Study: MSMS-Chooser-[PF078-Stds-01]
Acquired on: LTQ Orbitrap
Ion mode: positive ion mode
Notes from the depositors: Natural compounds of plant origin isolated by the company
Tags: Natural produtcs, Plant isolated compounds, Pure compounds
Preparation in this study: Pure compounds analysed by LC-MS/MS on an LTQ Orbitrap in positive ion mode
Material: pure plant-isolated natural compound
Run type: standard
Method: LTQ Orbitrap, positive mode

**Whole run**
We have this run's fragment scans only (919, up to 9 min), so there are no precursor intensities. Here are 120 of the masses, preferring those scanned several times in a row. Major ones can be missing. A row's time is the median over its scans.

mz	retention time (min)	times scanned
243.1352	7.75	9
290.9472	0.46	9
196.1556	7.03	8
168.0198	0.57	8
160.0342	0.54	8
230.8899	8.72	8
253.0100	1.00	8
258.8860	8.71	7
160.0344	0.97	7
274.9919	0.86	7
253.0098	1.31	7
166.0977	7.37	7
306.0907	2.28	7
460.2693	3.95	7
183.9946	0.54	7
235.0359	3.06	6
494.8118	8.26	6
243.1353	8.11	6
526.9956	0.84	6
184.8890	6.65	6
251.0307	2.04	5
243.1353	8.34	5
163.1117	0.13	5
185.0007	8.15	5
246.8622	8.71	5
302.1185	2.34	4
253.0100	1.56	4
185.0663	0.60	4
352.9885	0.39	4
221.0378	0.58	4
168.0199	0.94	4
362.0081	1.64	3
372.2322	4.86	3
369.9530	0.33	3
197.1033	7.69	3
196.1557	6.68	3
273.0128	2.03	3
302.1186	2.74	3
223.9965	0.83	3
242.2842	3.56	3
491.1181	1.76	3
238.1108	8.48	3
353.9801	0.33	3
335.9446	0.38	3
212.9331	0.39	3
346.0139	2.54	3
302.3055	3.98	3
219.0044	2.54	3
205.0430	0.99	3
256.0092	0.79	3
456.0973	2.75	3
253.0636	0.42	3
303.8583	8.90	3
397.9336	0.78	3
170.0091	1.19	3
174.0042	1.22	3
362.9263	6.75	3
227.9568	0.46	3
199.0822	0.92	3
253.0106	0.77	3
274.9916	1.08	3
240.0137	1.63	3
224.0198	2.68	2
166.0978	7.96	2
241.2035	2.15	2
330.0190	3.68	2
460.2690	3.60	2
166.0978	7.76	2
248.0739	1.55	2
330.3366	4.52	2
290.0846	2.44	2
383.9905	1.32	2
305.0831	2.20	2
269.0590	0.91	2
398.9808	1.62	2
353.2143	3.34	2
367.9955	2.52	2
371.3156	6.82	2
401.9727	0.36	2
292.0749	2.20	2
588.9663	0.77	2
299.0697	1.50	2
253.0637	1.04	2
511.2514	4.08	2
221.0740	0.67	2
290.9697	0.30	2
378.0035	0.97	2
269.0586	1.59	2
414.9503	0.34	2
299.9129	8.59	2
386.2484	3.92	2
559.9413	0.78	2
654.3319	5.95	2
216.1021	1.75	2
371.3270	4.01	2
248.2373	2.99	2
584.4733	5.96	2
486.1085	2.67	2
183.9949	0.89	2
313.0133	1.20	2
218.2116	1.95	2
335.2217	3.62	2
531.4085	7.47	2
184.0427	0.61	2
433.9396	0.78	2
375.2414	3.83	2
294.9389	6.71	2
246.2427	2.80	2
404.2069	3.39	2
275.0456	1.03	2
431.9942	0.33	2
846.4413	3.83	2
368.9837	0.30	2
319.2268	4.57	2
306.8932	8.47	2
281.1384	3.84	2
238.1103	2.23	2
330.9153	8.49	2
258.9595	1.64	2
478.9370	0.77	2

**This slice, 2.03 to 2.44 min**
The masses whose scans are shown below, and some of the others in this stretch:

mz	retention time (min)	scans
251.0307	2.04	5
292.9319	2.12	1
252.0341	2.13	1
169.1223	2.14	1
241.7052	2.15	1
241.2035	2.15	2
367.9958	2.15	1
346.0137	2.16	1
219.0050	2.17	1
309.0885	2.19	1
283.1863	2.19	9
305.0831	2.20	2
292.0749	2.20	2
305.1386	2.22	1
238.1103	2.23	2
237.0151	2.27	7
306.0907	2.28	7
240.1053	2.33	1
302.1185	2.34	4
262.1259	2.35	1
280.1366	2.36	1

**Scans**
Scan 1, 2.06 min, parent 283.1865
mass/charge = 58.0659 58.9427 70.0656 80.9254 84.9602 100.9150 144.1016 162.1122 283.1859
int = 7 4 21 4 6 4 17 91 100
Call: [M+H]+ of C11H26N2O6, probably Bis-tris propane, OCC(CO)(CO)NCCCNC(CO)(CO)CO. Confidence 0.72. Class: Organonitrogen compounds.
Structure candidates for C11H26N2O6 [M+H]+, most likely first: Bis-tris propane, OCC(CO)(CO)NCCCNC(CO)(CO)CO, p=72% | none of these, p=28%
Peaks: 58.0659: C3H8N+ | 70.0656: C4H8N+ | 144.1016: C7H14NO2+ | 162.1122: C7H16NO3+ (*CCCNC(CO)(CO)CO) | 283.1859: C11H27N2O6+ precursor

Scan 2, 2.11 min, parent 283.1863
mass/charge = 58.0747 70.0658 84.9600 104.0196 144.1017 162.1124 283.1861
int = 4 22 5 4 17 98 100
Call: [M+H]+ of C11H26N2O6, probably Bis-tris propane, OCC(CO)(CO)NCCCNC(CO)(CO)CO. Confidence 0.73. Class: Organonitrogen compounds.
Structure candidates for C11H26N2O6 [M+H]+, most likely first: Bis-tris propane, OCC(CO)(CO)NCCCNC(CO)(CO)CO, p=73% | none of these, p=27%
Peaks: 70.0658: C4H8N+ | 144.1017: C7H14NO2+ | 162.1124: C7H16NO3+ (*CCCNC(CO)(CO)CO) | 283.1861: C11H27N2O6+ precursor

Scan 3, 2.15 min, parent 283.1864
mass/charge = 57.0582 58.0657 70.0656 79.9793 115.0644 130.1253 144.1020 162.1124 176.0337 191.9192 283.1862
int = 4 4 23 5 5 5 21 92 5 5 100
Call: [M+H]+ of C11H26N2O6, probably Bis-tris propane, OCC(CO)(CO)NCCCNC(CO)(CO)CO. Confidence 0.72. Class: Organonitrogen compounds.
Structure candidates for C11H26N2O6 [M+H]+, most likely first: Bis-tris propane, OCC(CO)(CO)NCCCNC(CO)(CO)CO, p=72% | none of these, p=28%
Peaks: 58.0657: C3H8N+ | 70.0656: C4H8N+ | 144.1020: C7H14NO2+ | 162.1124: C7H16NO3+ (*CCCNC(CO)(CO)CO) | 283.1862: C11H27N2O6+ precursor

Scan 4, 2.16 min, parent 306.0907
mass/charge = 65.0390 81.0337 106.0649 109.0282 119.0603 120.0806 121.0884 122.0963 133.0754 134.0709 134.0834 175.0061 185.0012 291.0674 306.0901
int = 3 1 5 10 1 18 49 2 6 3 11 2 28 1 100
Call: Tentatively 4-[[4-(dimethylamino)phenyl]diazenyl]benzenesulfonic acid, CN(C)c1ccc(N=Nc2ccc(S(=O)(=O)O)cc2)cc1 (C14H15N3O3S, [M+H]+). Confidence 0.67.
Structure candidates for C14H15N3O3S [M+H]+, most likely first: 4-[[4-(dimethylamino)phenyl]diazenyl]benzenesulfonic acid, CN(C)c1ccc(N=Nc2ccc(S(=O)(=O)O)cc2)cc1, p=67% | none of these, p=33%
Peaks: 65.0390: C5H5+ | 106.0649: C7H8N+ | 109.0282: C6H5O2+ (loss of C8H11N3OS) | 120.0806: C8H10N+ (loss of C6H6N2O3S) | 121.0884: C8H11N+• | 122.0963: C8H12N+ (loss of C6H4N2O3S) | 133.0754: C8H9N2+ (loss of C6H7NO3S) | 134.0709: C7H8N3+ (loss of C7H8O3S) | 134.0834: C8H10N2+• | 185.0012: C6H5N2O3S+ (loss of C8H11N) | 306.0901: C14H16N3O3S+ precursor

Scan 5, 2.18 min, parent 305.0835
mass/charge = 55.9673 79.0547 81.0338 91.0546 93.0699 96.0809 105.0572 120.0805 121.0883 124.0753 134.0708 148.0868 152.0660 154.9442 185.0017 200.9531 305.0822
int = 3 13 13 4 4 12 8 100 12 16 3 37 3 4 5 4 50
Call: Low-mass fragments fit 96.0809 C6H10N+, 81.0338 C5H5O+, 79.0547 C6H7+.

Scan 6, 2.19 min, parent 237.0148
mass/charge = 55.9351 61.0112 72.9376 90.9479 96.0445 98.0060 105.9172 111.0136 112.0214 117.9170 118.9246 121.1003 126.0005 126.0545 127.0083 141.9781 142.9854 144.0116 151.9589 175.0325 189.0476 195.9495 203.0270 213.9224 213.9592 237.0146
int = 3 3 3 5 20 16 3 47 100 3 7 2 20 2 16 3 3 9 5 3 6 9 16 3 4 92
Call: C10H9N2OS2+; most likely C10H8N2OS2 as [M+H]+. No structure assigned. Confidence 0.89. Class: Pyridines and derivatives.
Peaks: 96.0445: C5H6NO+ (loss of C5H3NS2) | 98.0060: C4H4NS+ (loss of C6H5NOS) | 111.0136: C5H5NS+• | 112.0214: C5H6NS+ (loss of C5H3NOS) | 126.0005: C5H4NOS+ (loss of C5H5NS) | 127.0083: C5H5NOS+• | 189.0476: C10H9N2S+ (loss of OS) | 203.0270: C10H7N2OS+ (loss of H2S) | 237.0146: C10H9N2OS2+ precursor

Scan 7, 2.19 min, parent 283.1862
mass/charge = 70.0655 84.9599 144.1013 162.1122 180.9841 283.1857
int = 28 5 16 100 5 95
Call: [M+H]+ of C11H26N2O6, probably Bis-tris propane, OCC(CO)(CO)NCCCNC(CO)(CO)CO. Confidence 0.73.
Structure candidates for C11H26N2O6 [M+H]+, most likely first: Bis-tris propane, OCC(CO)(CO)NCCCNC(CO)(CO)CO, p=73% | none of these, p=27%
Peaks: 70.0655: C4H8N+ | 144.1013: C7H14NO2+ | 162.1122: C7H16NO3+ (*CCCNC(CO)(CO)CO) | 283.1857: C11H27N2O6+ precursor

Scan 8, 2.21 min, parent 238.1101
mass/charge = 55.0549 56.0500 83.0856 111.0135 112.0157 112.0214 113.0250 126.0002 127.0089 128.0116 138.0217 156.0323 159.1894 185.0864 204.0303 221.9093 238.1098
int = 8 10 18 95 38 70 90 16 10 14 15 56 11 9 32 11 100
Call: Tentative formulas, best first: C9H20NO4S+, score 0.47. Low-mass fragments fit 83.0856 C6H11+, 56.0500 C3H6N+, 55.0549 C4H7+.

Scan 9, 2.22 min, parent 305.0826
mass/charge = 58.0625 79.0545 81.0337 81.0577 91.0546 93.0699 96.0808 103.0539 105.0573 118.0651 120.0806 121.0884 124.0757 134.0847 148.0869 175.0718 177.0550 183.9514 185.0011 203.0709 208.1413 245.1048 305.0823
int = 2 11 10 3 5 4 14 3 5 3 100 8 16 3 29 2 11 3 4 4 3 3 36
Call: Low-mass fragments fit 96.0808 C6H10N+, 79.0545 C6H7+.

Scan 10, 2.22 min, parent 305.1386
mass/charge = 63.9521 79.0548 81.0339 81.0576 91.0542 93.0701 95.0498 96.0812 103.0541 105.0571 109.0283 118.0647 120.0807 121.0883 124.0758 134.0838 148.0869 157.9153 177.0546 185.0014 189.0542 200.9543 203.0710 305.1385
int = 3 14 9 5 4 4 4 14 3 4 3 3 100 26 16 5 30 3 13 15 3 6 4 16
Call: Low-mass fragments fit 120.0807 C8H10N+, 96.0812 C6H10N+, 81.0339 C5H5O+, 79.0548 C6H7+. Often a marker: 120.0807 (phenylalanine immonium); isomers are possible.

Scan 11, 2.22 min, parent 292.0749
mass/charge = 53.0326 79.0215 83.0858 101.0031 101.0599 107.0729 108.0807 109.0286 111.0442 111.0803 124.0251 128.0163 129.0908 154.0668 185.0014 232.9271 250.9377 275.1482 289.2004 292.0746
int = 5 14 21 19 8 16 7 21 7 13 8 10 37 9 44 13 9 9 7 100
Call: Tentative composition C13H14N3O3S+. Confidence 0.51.
Structure candidates for C13H13N3O3S [M+H]+, most likely first: 3-[(4-amino-3-methylphenyl)diazenyl]benzenesulfonic acid, Cc1cc(N=Nc2cccc(S(=O)(=O)O)c2)ccc1N, p=44% | none of these, p=56%
Peaks: 79.0215: C2H7OS+ | 101.0599: C5H9O2+ (loss of C8H5N3OS) | 107.0729: C7H9N+• | 108.0807: C7H10N+ (loss of C6H4N2O3S) | 109.0286: C6H5O2+ (loss of C7H9N3OS) | 111.0442: C6H7O2+ (loss of C7H7N3OS) | 111.0803: C7H11O+ (loss of C6H3N3O2S) | 128.0163: C5H6NOS+ (loss of C8H8N2O2) | 185.0014: C6H5N2O3S+ (loss of C7H9N) | 292.0746: C13H14N3O3S+ precursor

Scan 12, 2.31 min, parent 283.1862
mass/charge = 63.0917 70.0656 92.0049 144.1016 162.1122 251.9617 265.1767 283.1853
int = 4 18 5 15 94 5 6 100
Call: [M+H]+ of C11H26N2O6, probably Bis-tris propane, OCC(CO)(CO)NCCCNC(CO)(CO)CO. Confidence 0.72.
Structure candidates for C11H26N2O6 [M+H]+, most likely first: Bis-tris propane, OCC(CO)(CO)NCCCNC(CO)(CO)CO, p=72% | none of these, p=28%
Peaks: 70.0656: C4H8N+ | 144.1016: C7H14NO2+ | 162.1122: C7H16NO3+ (*CCCNC(CO)(CO)CO) | 265.1767: C11H25N2O5+ (loss of H2O) | 283.1853: C11H27N2O6+ precursor

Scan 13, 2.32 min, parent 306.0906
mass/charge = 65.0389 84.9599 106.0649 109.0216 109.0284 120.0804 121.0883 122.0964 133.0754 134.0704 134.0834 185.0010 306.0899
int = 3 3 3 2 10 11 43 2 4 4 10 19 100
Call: Tentatively 4-[[4-(dimethylamino)phenyl]diazenyl]benzenesulfonic acid, CN(C)c1ccc(N=Nc2ccc(S(=O)(=O)O)cc2)cc1 (C14H15N3O3S, [M+H]+). Confidence 0.67.
Structure candidates for C14H15N3O3S [M+H]+, most likely first: 4-[[4-(dimethylamino)phenyl]diazenyl]benzenesulfonic acid, CN(C)c1ccc(N=Nc2ccc(S(=O)(=O)O)cc2)cc1, p=67% | none of these, p=33%
Peaks: 65.0389: C5H5+ | 106.0649: C7H8N+ | 109.0284: C6H5O2+ (loss of C8H11N3OS) | 120.0804: C8H10N+ (loss of C6H6N2O3S) | 121.0883: C8H11N+• | 122.0964: C8H12N+ (loss of C6H4N2O3S) | 133.0754: C8H9N2+ (loss of C6H7NO3S) | 134.0704: C7H8N3+ (loss of C7H8O3S) | 134.0834: C8H10N2+• | 185.0010: C6H5N2O3S+ (loss of C8H11N) | 306.0899: C14H16N3O3S+ precursor

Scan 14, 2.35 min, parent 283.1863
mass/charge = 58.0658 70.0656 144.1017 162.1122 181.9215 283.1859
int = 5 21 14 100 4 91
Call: [M+H]+ of C11H26N2O6, probably Bis-tris propane, OCC(CO)(CO)NCCCNC(CO)(CO)CO. Confidence 0.73. Class: Organonitrogen compounds.
Structure candidates for C11H26N2O6 [M+H]+, most likely first: Bis-tris propane, OCC(CO)(CO)NCCCNC(CO)(CO)CO, p=73% | none of these, p=27%
Peaks: 58.0658: C3H8N+ | 70.0656: C4H8N+ | 144.1017: C7H14NO2+ | 162.1122: C7H16NO3+ (*CCCNC(CO)(CO)CO) | 283.1859: C11H27N2O6+ precursor

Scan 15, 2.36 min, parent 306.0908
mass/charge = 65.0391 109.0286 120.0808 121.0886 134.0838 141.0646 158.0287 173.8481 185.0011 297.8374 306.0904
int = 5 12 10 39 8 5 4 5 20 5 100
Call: Tentatively 4-[[4-(dimethylamino)phenyl]diazenyl]benzenesulfonic acid, CN(C)c1ccc(N=Nc2ccc(S(=O)(=O)O)cc2)cc1 (C14H15N3O3S, [M+H]+). Confidence 0.65.
Structure candidates for C14H15N3O3S [M+H]+, most likely first: 4-[[4-(dimethylamino)phenyl]diazenyl]benzenesulfonic acid, CN(C)c1ccc(N=Nc2ccc(S(=O)(=O)O)cc2)cc1, p=65% | none of these, p=35%
Peaks: 65.0391: C5H5+ | 109.0286: C6H5O2+ (loss of C8H11N3OS) | 120.0808: C8H10N+ (loss of C6H6N2O3S) | 121.0886: C8H11N+• | 134.0838: C8H10N2+• | 185.0011: C6H5N2O3S+ (loss of C8H11N) | 306.0904: C14H16N3O3S+ precursor

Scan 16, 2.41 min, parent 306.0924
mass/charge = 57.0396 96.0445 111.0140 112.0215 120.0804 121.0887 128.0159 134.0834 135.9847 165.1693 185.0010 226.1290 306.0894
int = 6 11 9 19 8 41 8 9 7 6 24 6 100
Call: Tentatively 4-[[4-(dimethylamino)phenyl]diazenyl]benzenesulfonic acid, CN(C)c1ccc(N=Nc2ccc(S(=O)(=O)O)cc2)cc1 (C14H15N3O3S, [M+H]+). A better scan would help confirm this. Confidence 0.56.
Structure candidates for C14H15N3O3S [M+H]+, most likely first: 4-[[4-(dimethylamino)phenyl]diazenyl]benzenesulfonic acid, CN(C)c1ccc(N=Nc2ccc(S(=O)(=O)O)cc2)cc1, p=56% | none of these, p=44%
Peaks: 96.0445: C5H6NO+ | 111.0140: C5H5NS+• | 112.0215: C5H6NS+ (loss of C9H10N2O3) | 120.0804: C8H10N+ (loss of C6H6N2O3S) | 121.0887: C8H11N+• | 128.0159: C5H6NOS+ (loss of C9H10N2O2) | 134.0834: C8H10N2+• | 185.0010: C6H5N2O3S+ (loss of C8H11N) | 306.0894: C14H16N3O3S+ precursor

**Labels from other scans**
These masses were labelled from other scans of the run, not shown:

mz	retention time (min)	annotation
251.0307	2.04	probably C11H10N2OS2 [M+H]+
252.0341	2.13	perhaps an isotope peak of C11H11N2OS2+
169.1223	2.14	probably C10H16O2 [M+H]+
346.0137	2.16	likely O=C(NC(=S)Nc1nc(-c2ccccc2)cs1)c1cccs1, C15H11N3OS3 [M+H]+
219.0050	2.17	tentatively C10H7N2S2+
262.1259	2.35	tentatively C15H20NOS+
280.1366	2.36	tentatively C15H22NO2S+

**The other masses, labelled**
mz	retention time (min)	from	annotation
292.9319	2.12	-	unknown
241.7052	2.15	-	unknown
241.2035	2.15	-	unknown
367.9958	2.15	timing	probably [M+Na]+ of the molecule that gives 346.0137 (likely O=C(NC(=S)Nc1nc(-c2ccccc2)cs1)c1cccs1)
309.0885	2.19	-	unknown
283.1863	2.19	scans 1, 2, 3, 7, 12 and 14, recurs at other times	likely Bis-tris propane, C11H26N2O6 [M+H]+, usually a lab contaminant (perhaps background, or a peak's tail)
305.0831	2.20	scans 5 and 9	unknown
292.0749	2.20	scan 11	tentatively C13H14N3O3S+
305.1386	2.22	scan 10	unknown
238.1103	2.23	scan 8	unknown
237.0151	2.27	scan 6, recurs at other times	probably C10H8N2OS2 [M+H]+ (perhaps background, or a peak's tail)
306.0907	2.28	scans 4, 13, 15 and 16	tentatively 4-[[4-(dimethylamino)phenyl]diazenyl]benzenesulfonic acid, C14H15N3O3S [M+H]+
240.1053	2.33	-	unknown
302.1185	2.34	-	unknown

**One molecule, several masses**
- At 2.16 min, 2 masses probably come from one molecule, likely O=C(NC(=S)Nc1nc(-c2ccccc2)cs1)c1cccs1 (C15H11N3OS3): 346.0137 [M+H]+ and 367.9958 [M+Na]+.